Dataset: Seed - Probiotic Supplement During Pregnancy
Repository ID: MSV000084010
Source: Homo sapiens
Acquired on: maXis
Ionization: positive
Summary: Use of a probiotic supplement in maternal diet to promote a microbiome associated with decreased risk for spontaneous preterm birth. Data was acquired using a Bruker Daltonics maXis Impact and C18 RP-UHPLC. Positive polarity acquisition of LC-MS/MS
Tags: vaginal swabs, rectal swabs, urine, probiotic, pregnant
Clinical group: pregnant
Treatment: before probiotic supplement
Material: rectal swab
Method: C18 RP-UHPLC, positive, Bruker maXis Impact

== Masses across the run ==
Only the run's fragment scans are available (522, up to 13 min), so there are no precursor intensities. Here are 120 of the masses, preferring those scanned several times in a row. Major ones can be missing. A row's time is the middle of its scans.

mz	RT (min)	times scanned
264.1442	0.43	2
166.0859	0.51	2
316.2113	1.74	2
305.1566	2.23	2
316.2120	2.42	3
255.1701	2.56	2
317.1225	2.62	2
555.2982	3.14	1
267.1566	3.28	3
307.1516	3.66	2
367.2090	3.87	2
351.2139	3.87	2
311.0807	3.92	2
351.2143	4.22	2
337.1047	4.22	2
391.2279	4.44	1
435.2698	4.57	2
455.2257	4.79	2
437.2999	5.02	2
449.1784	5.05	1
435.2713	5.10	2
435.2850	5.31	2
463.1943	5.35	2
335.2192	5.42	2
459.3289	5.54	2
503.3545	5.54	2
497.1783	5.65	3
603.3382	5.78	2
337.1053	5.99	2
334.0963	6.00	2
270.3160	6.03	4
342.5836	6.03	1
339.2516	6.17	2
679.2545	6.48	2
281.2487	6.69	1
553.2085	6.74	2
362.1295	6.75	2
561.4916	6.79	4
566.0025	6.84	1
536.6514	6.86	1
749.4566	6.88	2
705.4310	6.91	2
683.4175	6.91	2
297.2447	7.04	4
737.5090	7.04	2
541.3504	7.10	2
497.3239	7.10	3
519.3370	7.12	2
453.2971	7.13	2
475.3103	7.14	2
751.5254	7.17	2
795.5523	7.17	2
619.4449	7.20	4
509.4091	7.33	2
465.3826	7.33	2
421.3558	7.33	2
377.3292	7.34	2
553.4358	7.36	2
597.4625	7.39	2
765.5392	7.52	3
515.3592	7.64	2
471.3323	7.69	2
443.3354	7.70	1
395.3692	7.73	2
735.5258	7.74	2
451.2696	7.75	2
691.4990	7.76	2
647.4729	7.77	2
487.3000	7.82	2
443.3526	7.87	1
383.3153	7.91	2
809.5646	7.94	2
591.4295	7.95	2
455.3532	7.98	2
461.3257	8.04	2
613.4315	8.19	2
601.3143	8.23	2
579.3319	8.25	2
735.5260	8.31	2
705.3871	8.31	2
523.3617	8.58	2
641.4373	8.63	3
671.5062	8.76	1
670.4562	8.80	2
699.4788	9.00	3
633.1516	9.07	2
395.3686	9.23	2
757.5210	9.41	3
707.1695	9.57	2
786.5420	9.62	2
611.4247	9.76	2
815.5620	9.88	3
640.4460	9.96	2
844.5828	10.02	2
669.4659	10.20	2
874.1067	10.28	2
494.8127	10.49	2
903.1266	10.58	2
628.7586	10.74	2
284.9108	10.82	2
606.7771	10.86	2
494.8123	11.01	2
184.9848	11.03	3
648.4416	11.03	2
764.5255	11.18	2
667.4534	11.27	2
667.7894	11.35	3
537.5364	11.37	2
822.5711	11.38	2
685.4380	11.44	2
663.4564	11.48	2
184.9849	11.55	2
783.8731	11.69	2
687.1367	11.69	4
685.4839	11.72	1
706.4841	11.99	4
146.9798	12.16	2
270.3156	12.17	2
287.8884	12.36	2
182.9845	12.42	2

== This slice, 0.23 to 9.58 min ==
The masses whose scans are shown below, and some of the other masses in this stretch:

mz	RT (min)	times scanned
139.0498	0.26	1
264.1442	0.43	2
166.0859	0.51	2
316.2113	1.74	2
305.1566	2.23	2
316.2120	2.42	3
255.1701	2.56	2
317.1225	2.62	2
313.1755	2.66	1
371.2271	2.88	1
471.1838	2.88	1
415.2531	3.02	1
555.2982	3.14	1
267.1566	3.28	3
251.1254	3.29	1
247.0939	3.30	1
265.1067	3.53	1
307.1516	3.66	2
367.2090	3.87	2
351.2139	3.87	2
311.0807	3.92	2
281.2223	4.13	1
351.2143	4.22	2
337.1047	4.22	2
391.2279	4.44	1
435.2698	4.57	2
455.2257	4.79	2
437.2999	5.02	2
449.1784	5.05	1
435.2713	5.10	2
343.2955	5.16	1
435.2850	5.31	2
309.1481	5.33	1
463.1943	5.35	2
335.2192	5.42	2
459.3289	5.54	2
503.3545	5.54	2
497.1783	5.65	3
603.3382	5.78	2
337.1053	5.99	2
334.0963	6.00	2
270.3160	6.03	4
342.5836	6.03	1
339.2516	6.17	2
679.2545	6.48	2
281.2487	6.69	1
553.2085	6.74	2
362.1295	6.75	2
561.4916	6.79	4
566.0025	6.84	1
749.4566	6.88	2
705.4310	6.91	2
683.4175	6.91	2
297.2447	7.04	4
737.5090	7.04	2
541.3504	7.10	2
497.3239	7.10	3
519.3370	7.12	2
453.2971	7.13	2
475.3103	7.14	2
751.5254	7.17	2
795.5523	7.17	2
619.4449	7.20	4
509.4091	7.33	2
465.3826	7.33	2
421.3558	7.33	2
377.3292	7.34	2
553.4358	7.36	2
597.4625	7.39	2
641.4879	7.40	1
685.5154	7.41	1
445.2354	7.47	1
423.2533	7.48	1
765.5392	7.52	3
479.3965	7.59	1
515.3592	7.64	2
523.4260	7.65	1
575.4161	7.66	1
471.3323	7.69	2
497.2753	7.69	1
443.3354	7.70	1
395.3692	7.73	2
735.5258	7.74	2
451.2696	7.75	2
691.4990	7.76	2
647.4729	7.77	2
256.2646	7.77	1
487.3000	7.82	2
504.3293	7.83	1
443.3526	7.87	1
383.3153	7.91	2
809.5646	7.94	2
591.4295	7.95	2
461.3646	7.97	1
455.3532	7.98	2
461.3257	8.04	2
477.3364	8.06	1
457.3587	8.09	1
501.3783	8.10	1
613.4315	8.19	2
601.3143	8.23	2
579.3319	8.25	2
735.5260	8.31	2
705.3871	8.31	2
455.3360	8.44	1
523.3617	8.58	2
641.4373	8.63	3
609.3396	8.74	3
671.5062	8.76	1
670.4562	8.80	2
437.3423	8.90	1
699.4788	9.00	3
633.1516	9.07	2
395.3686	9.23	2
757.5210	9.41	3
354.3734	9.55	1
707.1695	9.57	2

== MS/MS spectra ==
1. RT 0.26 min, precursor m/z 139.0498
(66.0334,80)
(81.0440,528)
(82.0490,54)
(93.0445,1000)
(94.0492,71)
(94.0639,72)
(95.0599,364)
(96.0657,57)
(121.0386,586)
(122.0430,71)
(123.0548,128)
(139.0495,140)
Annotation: Formula C6H6N2O2, ion [M+H]+. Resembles Urocanic acid (O=C(O)C=Cc1cnc[nH]1) but not peak for peak; possibly an isomer. Class: Organoheterocyclic compounds > Azoles.
Annotated peaks: 66.0334 C4H4N+ (loss of C2H3NO2); 93.0445 C5H5N2+ (loss of CH2O2); 95.0599 C5H7N2+ (loss of CO2); 121.0386 C6H5N2O+ (loss of H2O); 139.0495 precursor

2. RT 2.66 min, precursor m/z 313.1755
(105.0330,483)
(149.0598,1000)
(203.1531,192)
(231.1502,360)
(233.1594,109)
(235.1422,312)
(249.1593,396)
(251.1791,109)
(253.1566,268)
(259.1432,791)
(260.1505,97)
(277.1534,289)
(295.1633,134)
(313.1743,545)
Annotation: The ion is C15H25N2O5+. Confidence 0.95.
Annotated peaks: 105.0330 C7H5O+; 149.0598 C9H9O2+; 203.1531 C13H19N2+; 231.1502 C14H19N2O+; 235.1422 C13H19N2O2+ (loss of C2H6O3); 249.1593 C14H21N2O2+ (loss of CH2O2 + H2O); 253.1566 C13H21N2O3+ (loss of C2H4O2); 259.1432 C15H19N2O2+ (loss of 3 H2O); 260.1505 C12H22NO5+ (loss of C3H3N); 277.1534 C15H21N2O3+ (loss of 2 H2O); 295.1633 C15H23N2O4+ (loss of H2O); 313.1743 precursor

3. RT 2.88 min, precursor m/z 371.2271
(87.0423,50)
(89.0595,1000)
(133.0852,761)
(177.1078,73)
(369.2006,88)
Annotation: Best structure, with high confidence: Octaethylene glycol, OCCOCCOCCOCCOCCOCCOCCOCCO (C16H34O9, [M+H]+). Confidence 0.92. Class: Organooxygen compounds.
Ranked candidates for C16H34O9 [M+H]+: Octaethylene glycol, OCCOCCOCCOCCOCCOCCOCCOCCO 0.92; none of these 0.08
Annotated peaks: 87.0423 C4H7O2+; 89.0595 C4H9O2+ from *CCOCCO; 133.0852 C6H13O3+ from *CCOCCOCCO

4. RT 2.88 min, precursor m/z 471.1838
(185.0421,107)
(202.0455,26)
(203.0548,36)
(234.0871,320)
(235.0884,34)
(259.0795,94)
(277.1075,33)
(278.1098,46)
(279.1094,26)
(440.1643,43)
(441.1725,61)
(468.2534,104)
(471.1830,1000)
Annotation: Likely formula C20H32O11 ([M+Na]+, ion C20H32NaO11+). Confidence 0.92. Class: Benzene and substituted derivatives.
Ranked candidates for C20H32O11 [M+Na]+: COc1cc(OC(CO)COC2OC(CO)C(O)C(O)C2O)c(OC)cc1CCCO 0.19; COc1cc(CCCO)cc(OC)c1OC(CO)COC1OC(CO)C(O)C(O)C1O (in silico) 0.11; none of these 0.70
Annotated peaks: 203.0548 C8H11O6+; 279.1094 C11H19O8+; 441.1725 C19H30NaO10+ (loss of CH2O); 471.1830 precursor

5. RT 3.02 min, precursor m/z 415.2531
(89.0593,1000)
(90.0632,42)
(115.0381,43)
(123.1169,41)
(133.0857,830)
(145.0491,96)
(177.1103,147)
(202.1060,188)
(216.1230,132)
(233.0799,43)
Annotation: Level 3: C18H38O10 | [M+H]+ | Nonaethylene glycol or isomer | OCCOCCOCCOCCOCCOCCOCCOCCOCCO. Belongs to Organooxygen compounds.
Annotated peaks: 89.0593 C4H9O2+; 133.0857 C6H13O3+; 177.1103 C8H17O4+

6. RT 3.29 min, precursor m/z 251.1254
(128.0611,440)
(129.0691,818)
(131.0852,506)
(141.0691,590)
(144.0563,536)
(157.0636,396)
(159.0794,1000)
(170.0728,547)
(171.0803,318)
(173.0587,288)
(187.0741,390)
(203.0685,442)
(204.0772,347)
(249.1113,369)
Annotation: Candidate ion formulas, none certain: C14H19O4+ 0.34. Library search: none.

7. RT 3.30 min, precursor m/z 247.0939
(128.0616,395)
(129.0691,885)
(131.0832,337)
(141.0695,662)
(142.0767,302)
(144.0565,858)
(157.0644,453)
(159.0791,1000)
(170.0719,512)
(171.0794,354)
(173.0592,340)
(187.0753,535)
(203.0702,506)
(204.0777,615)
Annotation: Tentatively Olivetolcarboxylic acid, CCCCCc1cc(O)cc(O)c1C(=O)O (C12H16O4, [M+Na]+). Confidence 0.58.
Ranked candidates for C12H16O4 [M+Na]+: Olivetolcarboxylic acid, CCCCCc1cc(O)cc(O)c1C(=O)O 0.58; none of these 0.42
Annotated peaks: 129.0691 C10H9+; 141.0695 C11H9+; 157.0644 C11H9O+; 173.0592 C11H9O2+; 187.0753 C12H11O2+

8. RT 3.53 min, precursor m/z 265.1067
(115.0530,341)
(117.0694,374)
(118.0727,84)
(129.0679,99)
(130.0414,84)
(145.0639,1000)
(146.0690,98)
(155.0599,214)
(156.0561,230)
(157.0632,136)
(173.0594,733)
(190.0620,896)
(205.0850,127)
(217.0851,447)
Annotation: The ion is C14H17O5+. Confidence 0.97.
Ranked candidates: COC(=O)C=CC=Cc1cc(OC)c(O)c(OC)c1 as [M+H]+ 0.06; COc1cc(C2OCC3C(O)OCC23)cc(OC)c1O as [M+H-H2O]+ 0.05; none of these 0.89
Annotated peaks: 115.0530 C9H7+; 117.0694 C9H9+; 129.0679 C10H9+; 145.0639 C10H9O+; 157.0632 C11H9O+; 173.0594 C11H9O2+ (loss of C3H8O3); 205.0850 C12H13O3+ (loss of C2H4O2); 217.0851 C13H13O3+ (loss of CH4O2)

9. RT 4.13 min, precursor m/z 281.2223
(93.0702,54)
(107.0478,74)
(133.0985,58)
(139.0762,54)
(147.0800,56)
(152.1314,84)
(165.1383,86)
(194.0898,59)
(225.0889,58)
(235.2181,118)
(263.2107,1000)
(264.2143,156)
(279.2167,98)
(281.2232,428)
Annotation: Likely formula C16H28N2O2 ([M+H]+, ion C16H29N2O2+). Confidence 0.95.
Annotated peaks: 93.0702 C7H9+; 107.0478 C7H7O+; 133.0985 C5H13N2O2+; 139.0762 C8H11O2+; 147.0800 C10H11O+; 165.1383 C10H17N2+; 235.2181 C15H27N2+ (loss of CH2O2); 263.2107 C16H27N2O+ (loss of H2O)

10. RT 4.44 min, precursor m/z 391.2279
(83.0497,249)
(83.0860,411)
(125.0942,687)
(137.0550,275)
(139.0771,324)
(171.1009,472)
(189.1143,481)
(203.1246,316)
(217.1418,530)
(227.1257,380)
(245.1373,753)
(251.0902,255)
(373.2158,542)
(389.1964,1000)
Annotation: Precursor loses H2O to 373.2158. Small ions: 83.0860 C6H11+. Formula: undetermined. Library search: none.

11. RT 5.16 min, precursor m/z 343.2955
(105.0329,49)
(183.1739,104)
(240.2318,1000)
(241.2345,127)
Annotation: Formula C19H38N2O3, ion [M+H]+. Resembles Lauramidopropyl betaine (CCCCCCCCCCCC(=O)NCCC[N+](C)(C)CC(=O)[O-]) but not peak for peak; possibly an isomer. Chain isomers are possible. Belongs to Organic acids and derivatives > Carboxylic acids and derivatives.
Annotated peaks: 183.1739 C12H23O+; 240.2318 C15H30NO+

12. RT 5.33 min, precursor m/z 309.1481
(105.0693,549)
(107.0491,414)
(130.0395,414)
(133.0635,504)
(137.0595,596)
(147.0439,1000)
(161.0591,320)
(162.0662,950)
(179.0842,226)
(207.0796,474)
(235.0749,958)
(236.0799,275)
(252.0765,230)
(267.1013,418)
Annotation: Best ion formula, uncertain: C20H21O3+. Confidence 0.81.
Annotated peaks: 105.0693 C8H9+; 107.0491 C7H7O+; 133.0635 C9H9O+; 137.0595 C8H9O2+; 147.0439 C9H7O2+; 161.0591 C10H9O2+; 179.0842 C14H11+; 207.0796 C15H11O+; 235.0749 C16H11O2+ (loss of C4H10O); 267.1013 C17H15O3+ (loss of C3H6)

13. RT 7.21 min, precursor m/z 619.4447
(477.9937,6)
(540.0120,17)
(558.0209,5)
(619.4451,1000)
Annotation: Best ion formula, uncertain: C31H64NaO10+. Another ion of the same compound would help confirm this.

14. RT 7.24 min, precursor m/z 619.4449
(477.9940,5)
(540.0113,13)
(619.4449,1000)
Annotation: Best ion formula, uncertain: C31H64NaO10+. Another ion of the same compound would help confirm this.

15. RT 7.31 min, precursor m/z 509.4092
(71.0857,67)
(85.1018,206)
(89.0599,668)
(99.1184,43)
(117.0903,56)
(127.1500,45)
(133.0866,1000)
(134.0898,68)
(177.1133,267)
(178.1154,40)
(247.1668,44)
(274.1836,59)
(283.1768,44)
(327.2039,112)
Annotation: Likely formula C27H56O8 ([M+H]+, ion C27H57O8+). Confidence 0.90. Class: Organooxygen compounds. A better scan would help confirm this.
Ranked candidates for C27H56O8 [M+H]+: CCCCCCCCCCCCCOCCOCCOCCOCCOCCOCCOCCO 0.14; CCCCCCCCCCCC(C)OCCOCCOCCOCCOCCOCCOCCO (in silico) 0.06; CC(C)CCCCCCCCCCOCCOCCOCCOCCOCCOCCOCCO 0.03; none of these 0.77
Annotated peaks: 71.0857 C5H11+; 85.1018 C6H13+; 117.0903 C6H13O2+; 247.1668 C16H23O2+; 283.1768 C12H27O7+; 327.2039 C14H31O8+

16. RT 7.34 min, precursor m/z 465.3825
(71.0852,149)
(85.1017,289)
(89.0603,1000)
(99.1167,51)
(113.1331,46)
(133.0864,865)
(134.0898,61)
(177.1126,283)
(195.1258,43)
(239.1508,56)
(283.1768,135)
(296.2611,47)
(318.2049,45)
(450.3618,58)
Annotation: Tentatively CCCCCCCCCCCCCOCCOCCOCCOCCOCCOCCO or a related isomer (C25H52O7, [M+H]+). Confidence 0.50. Class: Organooxygen compounds.
Ranked candidates for C25H52O7 [M+H]+: CCCCCCCCCCCCCOCCOCCOCCOCCOCCOCCO 0.42; CC(C)CCCCCCCCCCOCCOCCOCCOCCOCCOCCO 0.05; none of these 0.53
Annotated peaks: 71.0852 C5H11+; 85.1017 C6H13+; 99.1167 C7H15+; 113.1331 C8H17+; 239.1508 C10H23O6+; 283.1768 C12H27O7+

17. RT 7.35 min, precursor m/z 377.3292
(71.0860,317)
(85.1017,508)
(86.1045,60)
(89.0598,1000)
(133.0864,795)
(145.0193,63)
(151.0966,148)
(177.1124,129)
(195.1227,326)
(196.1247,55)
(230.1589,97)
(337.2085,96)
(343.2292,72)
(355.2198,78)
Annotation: Likely formula C21H44O5 ([M+H]+, ion C21H45O5+). Confidence 0.72.
Ranked candidates for C21H44O5 [M+H]+: 2-[2-[2-(2-tridecoxyethoxy)ethoxy]ethoxy]ethanol, CCCCCCCCCCCCCOCCOCCOCCOCCO 0.44; none of these 0.56
Annotated peaks: 71.0860 C5H11+; 85.1017 C6H13+; 151.0966 C6H15O4+; 195.1227 C8H19O5+

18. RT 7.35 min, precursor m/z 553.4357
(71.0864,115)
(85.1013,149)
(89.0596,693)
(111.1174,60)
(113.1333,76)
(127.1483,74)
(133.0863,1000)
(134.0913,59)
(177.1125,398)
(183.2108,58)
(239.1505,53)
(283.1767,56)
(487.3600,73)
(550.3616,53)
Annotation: Likely formula C29H60O9 ([M+H]+, ion C29H61O9+). Confidence 0.85. Class: Organooxygen compounds. A better scan would help confirm this.
Ranked candidates for C29H60O9 [M+H]+: CCCCCCCCCCCCCOCCOCCOCCOCCOCCOCCOCCOCCO 0.29; CC(C)CCCCCCCCCCOCCOCCOCCOCCOCCOCCOCCOCCO 0.04; none of these 0.67
Annotated peaks: 71.0864 C5H11+; 85.1013 C6H13+; 89.0596 C4H9O2+; 111.1174 C8H15+; 113.1333 C8H17+; 127.1483 C9H19+; 133.0863 C6H13O3+; 177.1125 C8H17O4+; 183.2108 C13H27+; 239.1505 C10H23O6+; 283.1767 C12H27O7+; 487.3600 C27H51O7+

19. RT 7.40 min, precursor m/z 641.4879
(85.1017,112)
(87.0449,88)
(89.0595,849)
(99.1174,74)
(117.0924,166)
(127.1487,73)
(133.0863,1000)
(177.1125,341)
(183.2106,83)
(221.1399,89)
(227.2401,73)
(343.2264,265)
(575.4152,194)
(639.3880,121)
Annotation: Likely formula C33H68O11 ([M+H]+, ion C33H69O11+). Confidence 0.74. Class: Organooxygen compounds.
Ranked candidates for C33H68O11 [M+H]+: C13-Alcohol-10-ethoxylate, CCCCCCCCCCCCCOCCOCCOCCOCCOCCOCCOCCOCCOCCOCCO 0.44; CC(C)CCCCCCCCCCOCCOCCOCCOCCOCCOCCOCCOCCOCCOCCO 0.05; none of these 0.51
Annotated peaks: 85.1017 C6H13+; 87.0449 C4H7O2+; 89.0595 C4H9O2+; 99.1174 C7H15+; 117.0924 C6H13O2+; 127.1487 C9H19+; 133.0863 C6H13O3+; 177.1125 C8H17O4+; 183.2106 C13H27+; 221.1399 C10H21O5+; 343.2264 C22H31O3+; 575.4152 C31H59O9+

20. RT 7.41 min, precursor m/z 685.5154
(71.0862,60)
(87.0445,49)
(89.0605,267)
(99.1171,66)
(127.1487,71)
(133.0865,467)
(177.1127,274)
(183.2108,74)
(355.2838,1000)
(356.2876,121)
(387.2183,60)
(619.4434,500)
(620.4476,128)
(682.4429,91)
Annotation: Likely formula C35H72O12 ([M+H]+, ion C35H73O12+). Confidence 0.82. Class: Organooxygen compounds. A better scan would help confirm this.
Ranked candidates for C35H72O12 [M+H]+: CCCCCCCCCCCCCOCCOCCOCCOCCOCCOCCOCCOCCOCCOCCOCCO 0.34; CC(C)CCCCCCCCCCOCCOCCOCCOCCOCCOCCOCCOCCOCCOCCOCCO 0.04; none of these 0.62
Annotated peaks: 71.0862 C5H11+; 87.0445 C4H7O2+; 89.0605 C4H9O2+; 99.1171 C7H15+; 127.1487 C9H19+; 133.0865 C6H13O3+; 177.1127 C8H17O4+; 183.2108 C13H27+; 355.2838 C21H39O4+; 387.2183 C16H35O10+; 619.4434 C33H63O10+

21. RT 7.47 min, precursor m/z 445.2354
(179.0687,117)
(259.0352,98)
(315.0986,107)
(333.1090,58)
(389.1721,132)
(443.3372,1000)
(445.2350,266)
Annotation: Best ion formula, uncertain: C20H39NaO7P+. Much of the strong signal is not assigned to this ion.

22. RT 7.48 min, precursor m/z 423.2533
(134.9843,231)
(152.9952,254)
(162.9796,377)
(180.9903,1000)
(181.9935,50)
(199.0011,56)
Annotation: Tentatively dibutyl 2-dibutoxyphosphorylbutanedioate, CCCCOC(=O)CC(C(=O)OCCCC)P(=O)(OCCCC)OCCCC (C20H39O7P, [M+H]+). Confidence 0.64. Class: Organic phosphonic acids and derivatives.
Ranked candidates for C20H39O7P [M+H]+: dibutyl 2-dibutoxyphosphorylbutanedioate, CCCCOC(=O)CC(C(=O)OCCCC)P(=O)(OCCCC)OCCCC 0.64; none of these 0.36
Annotated peaks: 134.9843 C3H4O4P+; 152.9952 C3H6O5P+; 162.9796 C4H4O5P+; 180.9903 C4H6O6P+

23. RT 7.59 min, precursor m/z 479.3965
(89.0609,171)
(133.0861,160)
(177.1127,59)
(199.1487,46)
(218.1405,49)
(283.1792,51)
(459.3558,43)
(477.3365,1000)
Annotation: Best ion formula, uncertain: C26H55O7+. Much of the strong signal is not assigned to this ion.

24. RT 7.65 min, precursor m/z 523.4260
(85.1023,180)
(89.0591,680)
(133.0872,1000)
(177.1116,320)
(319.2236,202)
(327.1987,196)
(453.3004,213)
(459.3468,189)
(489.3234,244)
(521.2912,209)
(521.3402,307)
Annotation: Likely formula C28H58O8 ([M+H]+, ion C28H59O8+). Confidence 0.88.
Ranked candidates for C28H58O8 [M+H]+: CCCCCCCCCCCCCCOCCOCCOCCOCCOCCOCCOCCO 0.40; CCCCCCCCCCCCC(C)OCCOCCOCCOCCOCCOCCOCCO (in silico) 0.04; none of these 0.56
Annotated peaks: 85.1023 C6H13+; 327.1987 C14H31O8+

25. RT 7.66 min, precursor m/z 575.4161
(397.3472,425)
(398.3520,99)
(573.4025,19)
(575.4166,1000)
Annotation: Likely formula C29H60O9 ([M+Na]+, ion C29H60NaO9+). Another ion of the same compound would help confirm this. Confidence 0.77.

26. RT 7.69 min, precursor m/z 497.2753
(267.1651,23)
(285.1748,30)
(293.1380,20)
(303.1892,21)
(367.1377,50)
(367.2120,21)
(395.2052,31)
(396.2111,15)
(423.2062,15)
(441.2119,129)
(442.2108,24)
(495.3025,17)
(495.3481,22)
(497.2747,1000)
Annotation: Precursor loses C4H8 to 441.2119. Formula: undetermined. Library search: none.

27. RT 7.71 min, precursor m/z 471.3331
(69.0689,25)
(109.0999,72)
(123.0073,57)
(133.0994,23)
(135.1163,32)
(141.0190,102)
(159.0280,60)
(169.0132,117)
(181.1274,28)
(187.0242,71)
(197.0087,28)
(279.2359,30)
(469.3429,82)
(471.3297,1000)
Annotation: Best ion formula, uncertain: C26H47O7+. Confidence 0.51.
Annotated peaks: 69.0689 C5H9+; 109.0999 C8H13+; 133.0994 C10H13+; 135.1163 C10H15+; 141.0190 C6H5O4+; 159.0280 C6H7O5+; 169.0132 C7H5O5+; 187.0242 C7H7O6+; 471.3297 precursor

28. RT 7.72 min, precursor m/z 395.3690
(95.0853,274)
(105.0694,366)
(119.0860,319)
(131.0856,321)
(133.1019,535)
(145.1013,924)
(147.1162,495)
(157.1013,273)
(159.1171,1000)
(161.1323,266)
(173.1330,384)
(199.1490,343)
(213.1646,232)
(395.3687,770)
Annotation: Likely formula C29H50O2 ([M+H-2H2O]+, ion C29H47+). Confidence 0.90. Class: Steroids and steroid derivatives.
Annotated peaks: 95.0853 C7H11+; 105.0694 C8H9+; 119.0860 C9H11+; 131.0856 C10H11+; 133.1019 C10H13+; 145.1013 C11H13+; 147.1162 C11H15+; 157.1013 C12H13+; 159.1171 C12H15+; 161.1323 C12H17+; 173.1330 C13H17+; 199.1490 C15H19+; 213.1646 C16H21+; 395.3687 precursor

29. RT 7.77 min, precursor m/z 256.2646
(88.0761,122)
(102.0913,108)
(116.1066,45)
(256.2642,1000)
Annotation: Likely Palmitamide, CCCCCCCCCCCCCCCC(N)=O or a close isomer (C16H33NO, [M+H]+). Confidence 0.77. Class: Fatty Acyls.
Annotated peaks: 88.0761 C4H10NO+; 102.0913 C5H12NO+; 116.1066 C6H14NO+; 256.2642 precursor

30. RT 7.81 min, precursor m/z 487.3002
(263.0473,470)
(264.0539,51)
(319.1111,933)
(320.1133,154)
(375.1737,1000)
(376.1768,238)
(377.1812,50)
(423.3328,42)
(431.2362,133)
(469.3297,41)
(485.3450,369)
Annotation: Tentatively CC(C)(C)c1cc2c(c(C(C)(C)C)c1)OP(=O)(O)Oc1c(cc(C(C)(C)C)cc1C(C)(C)C)C2 (C29H43O4P, [M+H]+). Confidence 0.57.
Ranked candidates for C29H43O4P [M+H]+: CC(C)(C)c1cc2c(c(C(C)(C)C)c1)OP(=O)(O)Oc1c(cc(C(C)(C)C)cc1C(C)(C)C)C2 0.57; none of these 0.43
Annotated peaks: 319.1111 C17H20O4P+; 375.1737 C21H28O4P+; 431.2362 C25H36O4P+ (loss of C4H8)

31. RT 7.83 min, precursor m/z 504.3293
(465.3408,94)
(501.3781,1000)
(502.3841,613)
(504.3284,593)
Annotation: Best ion formula, uncertain: C29H47NO4P+. A better scan would help confirm this. Much of the strong signal is not assigned to this ion.

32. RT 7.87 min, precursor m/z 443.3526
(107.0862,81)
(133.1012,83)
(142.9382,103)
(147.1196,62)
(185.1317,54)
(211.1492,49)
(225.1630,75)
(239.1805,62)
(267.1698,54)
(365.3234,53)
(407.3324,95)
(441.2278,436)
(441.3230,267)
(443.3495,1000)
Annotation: Best ion formula, uncertain: C29H47O3+.

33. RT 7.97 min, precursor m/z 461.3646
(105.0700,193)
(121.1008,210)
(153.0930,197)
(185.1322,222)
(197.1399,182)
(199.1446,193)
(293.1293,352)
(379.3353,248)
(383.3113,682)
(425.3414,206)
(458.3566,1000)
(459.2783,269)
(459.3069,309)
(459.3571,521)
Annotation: Best ion formula, uncertain: C29H49O4+. A better scan would help confirm this.

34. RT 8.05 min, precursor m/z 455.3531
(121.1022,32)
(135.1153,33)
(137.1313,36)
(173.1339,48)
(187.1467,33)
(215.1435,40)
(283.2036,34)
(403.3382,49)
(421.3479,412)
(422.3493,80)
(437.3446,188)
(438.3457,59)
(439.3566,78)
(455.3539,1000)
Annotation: The ion is C30H47O3+.

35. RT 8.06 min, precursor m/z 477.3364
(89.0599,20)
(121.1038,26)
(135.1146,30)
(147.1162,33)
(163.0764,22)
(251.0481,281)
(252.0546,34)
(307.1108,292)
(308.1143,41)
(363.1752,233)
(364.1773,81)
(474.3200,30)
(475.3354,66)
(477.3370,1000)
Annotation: The ion is C30H46NaO3+. Another ion of the same compound would help confirm this.

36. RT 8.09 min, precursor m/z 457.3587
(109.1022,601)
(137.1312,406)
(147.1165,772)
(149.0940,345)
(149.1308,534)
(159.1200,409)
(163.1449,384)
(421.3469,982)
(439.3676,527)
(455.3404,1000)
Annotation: The ion is C30H47O3+. The selected precursor is its M+2 isotope peak.

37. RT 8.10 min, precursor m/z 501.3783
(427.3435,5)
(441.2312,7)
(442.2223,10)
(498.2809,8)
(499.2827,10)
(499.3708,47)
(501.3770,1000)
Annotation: Best ion formula, uncertain: C28H53O7+. Another ion of the same compound would help confirm this.

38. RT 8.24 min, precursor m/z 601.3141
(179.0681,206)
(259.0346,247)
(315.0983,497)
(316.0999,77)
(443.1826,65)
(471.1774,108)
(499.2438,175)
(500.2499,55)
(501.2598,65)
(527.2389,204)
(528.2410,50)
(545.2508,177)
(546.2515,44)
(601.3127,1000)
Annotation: Likely formula C28H51O10P ([M+Na]+, ion C28H51NaO10P+). A better scan would help confirm this. Confidence 0.79.
Annotated peaks: 471.1774 C20H33NaO9P+; 527.2389 C24H41NaO9P+ (loss of C4H10O); 545.2508 C24H43NaO10P+ (loss of C4H8); 601.3127 precursor

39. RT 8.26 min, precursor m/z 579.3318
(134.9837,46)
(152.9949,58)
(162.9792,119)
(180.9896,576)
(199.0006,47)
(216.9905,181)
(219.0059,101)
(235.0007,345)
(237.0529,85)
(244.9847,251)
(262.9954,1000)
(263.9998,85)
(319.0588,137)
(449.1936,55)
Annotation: Comes out with scan 38, and together they fit one molecule, C28H51O10P, as [M+Na]+ there and [M+H]+ here. That would make the ion C28H52O10P+.
Ranked candidates for C28H51O10P [M+H]+: CCCCOC(=O)CC(C(=O)OCCCC)P(=O)(OCCCC)C(CC(=O)OCCCC)C(=O)OCCCC (in silico) 0.13; none of these 0.87
Annotated peaks: 134.9837 C3H4O4P+; 152.9949 C3H6O5P+; 162.9792 C4H4O5P+; 180.9896 C4H6O6P+; 216.9905 C7H6O6P+; 244.9847 C8H6O7P+; 449.1936 C20H34O9P+

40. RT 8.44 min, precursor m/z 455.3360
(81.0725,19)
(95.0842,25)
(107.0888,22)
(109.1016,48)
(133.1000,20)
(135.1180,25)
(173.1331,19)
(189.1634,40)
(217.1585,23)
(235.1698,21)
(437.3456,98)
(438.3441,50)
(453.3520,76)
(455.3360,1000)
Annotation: Small ions: 135.1180 C10H15+, 109.1016 C8H13+. Formula: undetermined. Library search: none.

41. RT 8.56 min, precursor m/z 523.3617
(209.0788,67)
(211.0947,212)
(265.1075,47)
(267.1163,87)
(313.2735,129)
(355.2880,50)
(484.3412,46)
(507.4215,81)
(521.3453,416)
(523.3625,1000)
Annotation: Best ion formula, uncertain: C28H52NaO7+.

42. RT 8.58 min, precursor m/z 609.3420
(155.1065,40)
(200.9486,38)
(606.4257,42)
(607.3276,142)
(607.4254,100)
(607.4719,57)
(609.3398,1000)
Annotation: Reads as siloxane background ion. A better scan would help confirm this. Confidence 0.93.

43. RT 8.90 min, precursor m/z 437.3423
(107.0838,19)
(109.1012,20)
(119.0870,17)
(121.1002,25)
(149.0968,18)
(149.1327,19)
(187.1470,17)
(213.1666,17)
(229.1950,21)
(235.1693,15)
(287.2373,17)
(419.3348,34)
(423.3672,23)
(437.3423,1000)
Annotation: The ion is C30H45O2+. Confidence 0.91.
Annotated peaks: 107.0838 C8H11+; 109.1012 C8H13+; 119.0870 C9H11+; 121.1002 C9H13+; 149.0968 C10H13O+; 149.1327 C11H17+; 187.1470 C14H19+; 229.1950 C17H25+; 235.1693 C15H23O2+; 287.2373 C20H31O+; 437.3423 precursor

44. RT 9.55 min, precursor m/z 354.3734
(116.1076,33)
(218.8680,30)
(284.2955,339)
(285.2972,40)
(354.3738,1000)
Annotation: Likely formula C23H47NO ([M+H]+, ion C23H48NO+). Confidence 0.81.
Ranked candidates for C23H47NO [M+H]+: amylamine-C18:0, CCCCCCCCCCCCCCCCCC(=O)NCCCCC 0.16; N-(3-methylbutyl)octadecanamide, CCCCCCCCCCCCCCCCCC(=O)NCCC(C)C 0.04; none of these 0.80
Annotated peaks: 116.1076 C6H14NO+; 284.2955 C18H38NO+ (loss of C5H10); 354.3738 precursor

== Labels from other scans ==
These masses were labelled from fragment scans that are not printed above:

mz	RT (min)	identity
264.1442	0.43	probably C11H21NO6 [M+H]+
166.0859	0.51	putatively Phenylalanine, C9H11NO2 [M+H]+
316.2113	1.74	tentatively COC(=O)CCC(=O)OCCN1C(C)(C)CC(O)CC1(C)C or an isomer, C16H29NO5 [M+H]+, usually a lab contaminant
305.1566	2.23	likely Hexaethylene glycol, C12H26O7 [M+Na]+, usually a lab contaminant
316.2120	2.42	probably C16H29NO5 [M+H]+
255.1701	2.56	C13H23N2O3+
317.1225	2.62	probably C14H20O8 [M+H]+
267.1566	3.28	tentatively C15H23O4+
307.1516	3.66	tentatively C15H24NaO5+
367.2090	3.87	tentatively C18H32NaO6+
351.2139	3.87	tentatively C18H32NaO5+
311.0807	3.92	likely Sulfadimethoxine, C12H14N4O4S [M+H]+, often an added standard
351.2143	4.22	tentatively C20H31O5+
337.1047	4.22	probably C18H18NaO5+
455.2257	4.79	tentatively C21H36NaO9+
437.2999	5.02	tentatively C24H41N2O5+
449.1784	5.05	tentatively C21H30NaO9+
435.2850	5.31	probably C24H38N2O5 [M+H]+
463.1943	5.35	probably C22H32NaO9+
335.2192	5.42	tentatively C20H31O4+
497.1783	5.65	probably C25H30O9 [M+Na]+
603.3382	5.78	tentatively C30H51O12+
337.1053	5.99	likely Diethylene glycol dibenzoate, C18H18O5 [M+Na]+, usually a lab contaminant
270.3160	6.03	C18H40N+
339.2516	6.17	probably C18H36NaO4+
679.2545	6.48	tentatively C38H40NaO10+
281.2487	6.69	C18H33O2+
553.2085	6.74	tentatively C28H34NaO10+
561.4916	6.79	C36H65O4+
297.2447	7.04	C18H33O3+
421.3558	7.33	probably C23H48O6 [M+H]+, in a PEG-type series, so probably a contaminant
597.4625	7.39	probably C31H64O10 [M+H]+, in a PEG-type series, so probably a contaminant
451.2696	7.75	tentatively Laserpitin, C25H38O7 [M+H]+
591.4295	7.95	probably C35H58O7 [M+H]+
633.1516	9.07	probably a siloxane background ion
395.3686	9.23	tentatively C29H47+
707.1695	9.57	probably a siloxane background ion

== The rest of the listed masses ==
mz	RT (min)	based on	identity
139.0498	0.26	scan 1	tentatively Urocanic acid or an isomer, C6H6N2O2 [M+H]+
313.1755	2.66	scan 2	C15H25N2O5+
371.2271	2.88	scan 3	Octaethylene glycol, C16H34O9 [M+H]+, usually a lab contaminant
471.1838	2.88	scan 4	probably C20H32O11 [M+Na]+
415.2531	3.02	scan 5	tentatively Nonaethylene glycol or an isomer, C18H38O10 [M+H]+, usually a lab contaminant
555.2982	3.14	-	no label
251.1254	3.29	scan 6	no label
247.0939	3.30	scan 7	tentatively Olivetolcarboxylic acid, C12H16O4 [M+Na]+
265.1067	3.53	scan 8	C14H17O5+
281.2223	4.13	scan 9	probably C16H28N2O2 [M+H]+
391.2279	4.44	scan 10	no label
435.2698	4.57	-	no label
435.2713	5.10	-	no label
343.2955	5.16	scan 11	tentatively Lauramidopropyl betaine or an isomer, C19H38N2O3 [M+H]+, usually a lab contaminant
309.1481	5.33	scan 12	tentatively C20H21O3+
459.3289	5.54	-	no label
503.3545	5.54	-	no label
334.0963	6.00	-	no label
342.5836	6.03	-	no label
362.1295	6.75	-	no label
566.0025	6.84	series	probably a PEG-type polymer or detergent, one of a series 44.026 Da apart in neutral mass
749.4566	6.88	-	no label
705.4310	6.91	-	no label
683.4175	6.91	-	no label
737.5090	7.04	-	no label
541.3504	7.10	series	probably a PEG-type polymer or detergent, one of a series 44.026 Da apart in neutral mass
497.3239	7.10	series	probably a PEG-type polymer or detergent, one of a series 44.026 Da apart in neutral mass
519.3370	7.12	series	probably a PEG-type polymer or detergent, one of a series 44.026 Da apart in neutral mass
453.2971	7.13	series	probably a PEG-type polymer or detergent, one of a series 44.026 Da apart in neutral mass
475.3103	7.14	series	probably a PEG-type polymer or detergent, one of a series 44.026 Da apart in neutral mass
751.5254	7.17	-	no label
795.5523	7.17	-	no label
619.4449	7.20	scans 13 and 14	tentatively C31H64NaO10+
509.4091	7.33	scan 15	probably C27H56O8 [M+H]+, in a PEG-type series, so probably a contaminant
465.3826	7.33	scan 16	tentatively CCCCCCCCCCCCCOCCOCCOCCOCCOCCOCCO or an isomer, C25H52O7 [M+H]+, usually a lab contaminant
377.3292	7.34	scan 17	probably C21H44O5 [M+H]+, in a PEG-type series, so probably a contaminant
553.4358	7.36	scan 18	probably C29H60O9 [M+H]+, in a PEG-type series, so probably a contaminant
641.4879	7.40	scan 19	probably C33H68O11 [M+H]+, in a PEG-type series, so probably a contaminant
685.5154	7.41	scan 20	probably C35H72O12 [M+H]+, in a PEG-type series, so probably a contaminant
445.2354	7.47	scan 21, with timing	probably [M+Na]+ of the molecule that gives 423.2533 (tentatively dibutyl 2-dibutoxyphosphorylbutanedioate), usually a lab contaminant
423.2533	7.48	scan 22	tentatively dibutyl 2-dibutoxyphosphorylbutanedioate, C20H39O7P [M+H]+, usually a lab contaminant
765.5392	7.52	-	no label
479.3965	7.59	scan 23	tentatively C26H55O7+ (the spectrum may be mixed)
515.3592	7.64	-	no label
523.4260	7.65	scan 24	probably C28H58O8 [M+H]+
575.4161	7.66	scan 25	probably C29H60O9 [M+Na]+
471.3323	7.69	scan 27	tentatively C26H47O7+
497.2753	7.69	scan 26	no label
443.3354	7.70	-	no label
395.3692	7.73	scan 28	probably C29H50O2 [M+H-2H2O]+
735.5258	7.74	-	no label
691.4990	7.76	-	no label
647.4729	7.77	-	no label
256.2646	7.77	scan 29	likely Palmitamide or an isomer, C16H33NO [M+H]+, usually a lab contaminant
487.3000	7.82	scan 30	tentatively CC(C)(C)c1cc2c(c(C(C)(C)C)c1)OP(=O)(O)Oc1c(cc(C(C)(C)C)cc1C(C)(C)C)C2, C29H43O4P [M+H]+, usually a lab contaminant
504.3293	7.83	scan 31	tentatively C29H47NO4P+ (the spectrum may be mixed)
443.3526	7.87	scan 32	tentatively C29H47O3+
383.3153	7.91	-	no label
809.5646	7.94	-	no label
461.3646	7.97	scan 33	tentatively C29H49O4+
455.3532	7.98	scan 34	probably C30H47O3+
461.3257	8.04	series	probably a PEG-type polymer or detergent, one of a series 44.026 Da apart in neutral mass
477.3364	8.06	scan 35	probably C30H46NaO3+
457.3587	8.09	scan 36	perhaps an isotope peak of C30H47O3+
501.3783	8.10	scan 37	tentatively C28H53O7+
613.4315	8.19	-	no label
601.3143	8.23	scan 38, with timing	probably [M+Na]+ of the molecule that gives 579.3319 (C28H51O10P)
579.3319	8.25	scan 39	probably C28H51O10P [M+H]+
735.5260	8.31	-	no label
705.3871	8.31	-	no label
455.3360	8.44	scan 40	no label
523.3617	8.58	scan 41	tentatively C28H52NaO7+
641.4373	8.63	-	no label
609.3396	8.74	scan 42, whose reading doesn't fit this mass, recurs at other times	no label (perhaps background, or a peak's tail)
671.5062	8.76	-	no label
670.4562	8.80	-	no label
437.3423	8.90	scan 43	C30H45O2+
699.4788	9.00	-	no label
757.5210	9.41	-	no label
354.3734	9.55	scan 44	probably C23H47NO [M+H]+

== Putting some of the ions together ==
- At 7.48 min, 2 masses probably come from one molecule, tentatively dibutyl 2-dibutoxyphosphorylbutanedioate (C20H39O7P), usually a lab contaminant: 423.2533 [M+H]+ and 445.2354 [M+Na]+.
- At 8.25 min, 2 masses probably come from one molecule, C28H51O10P: 579.3319 [M+H]+ and 601.3143 [M+Na]+.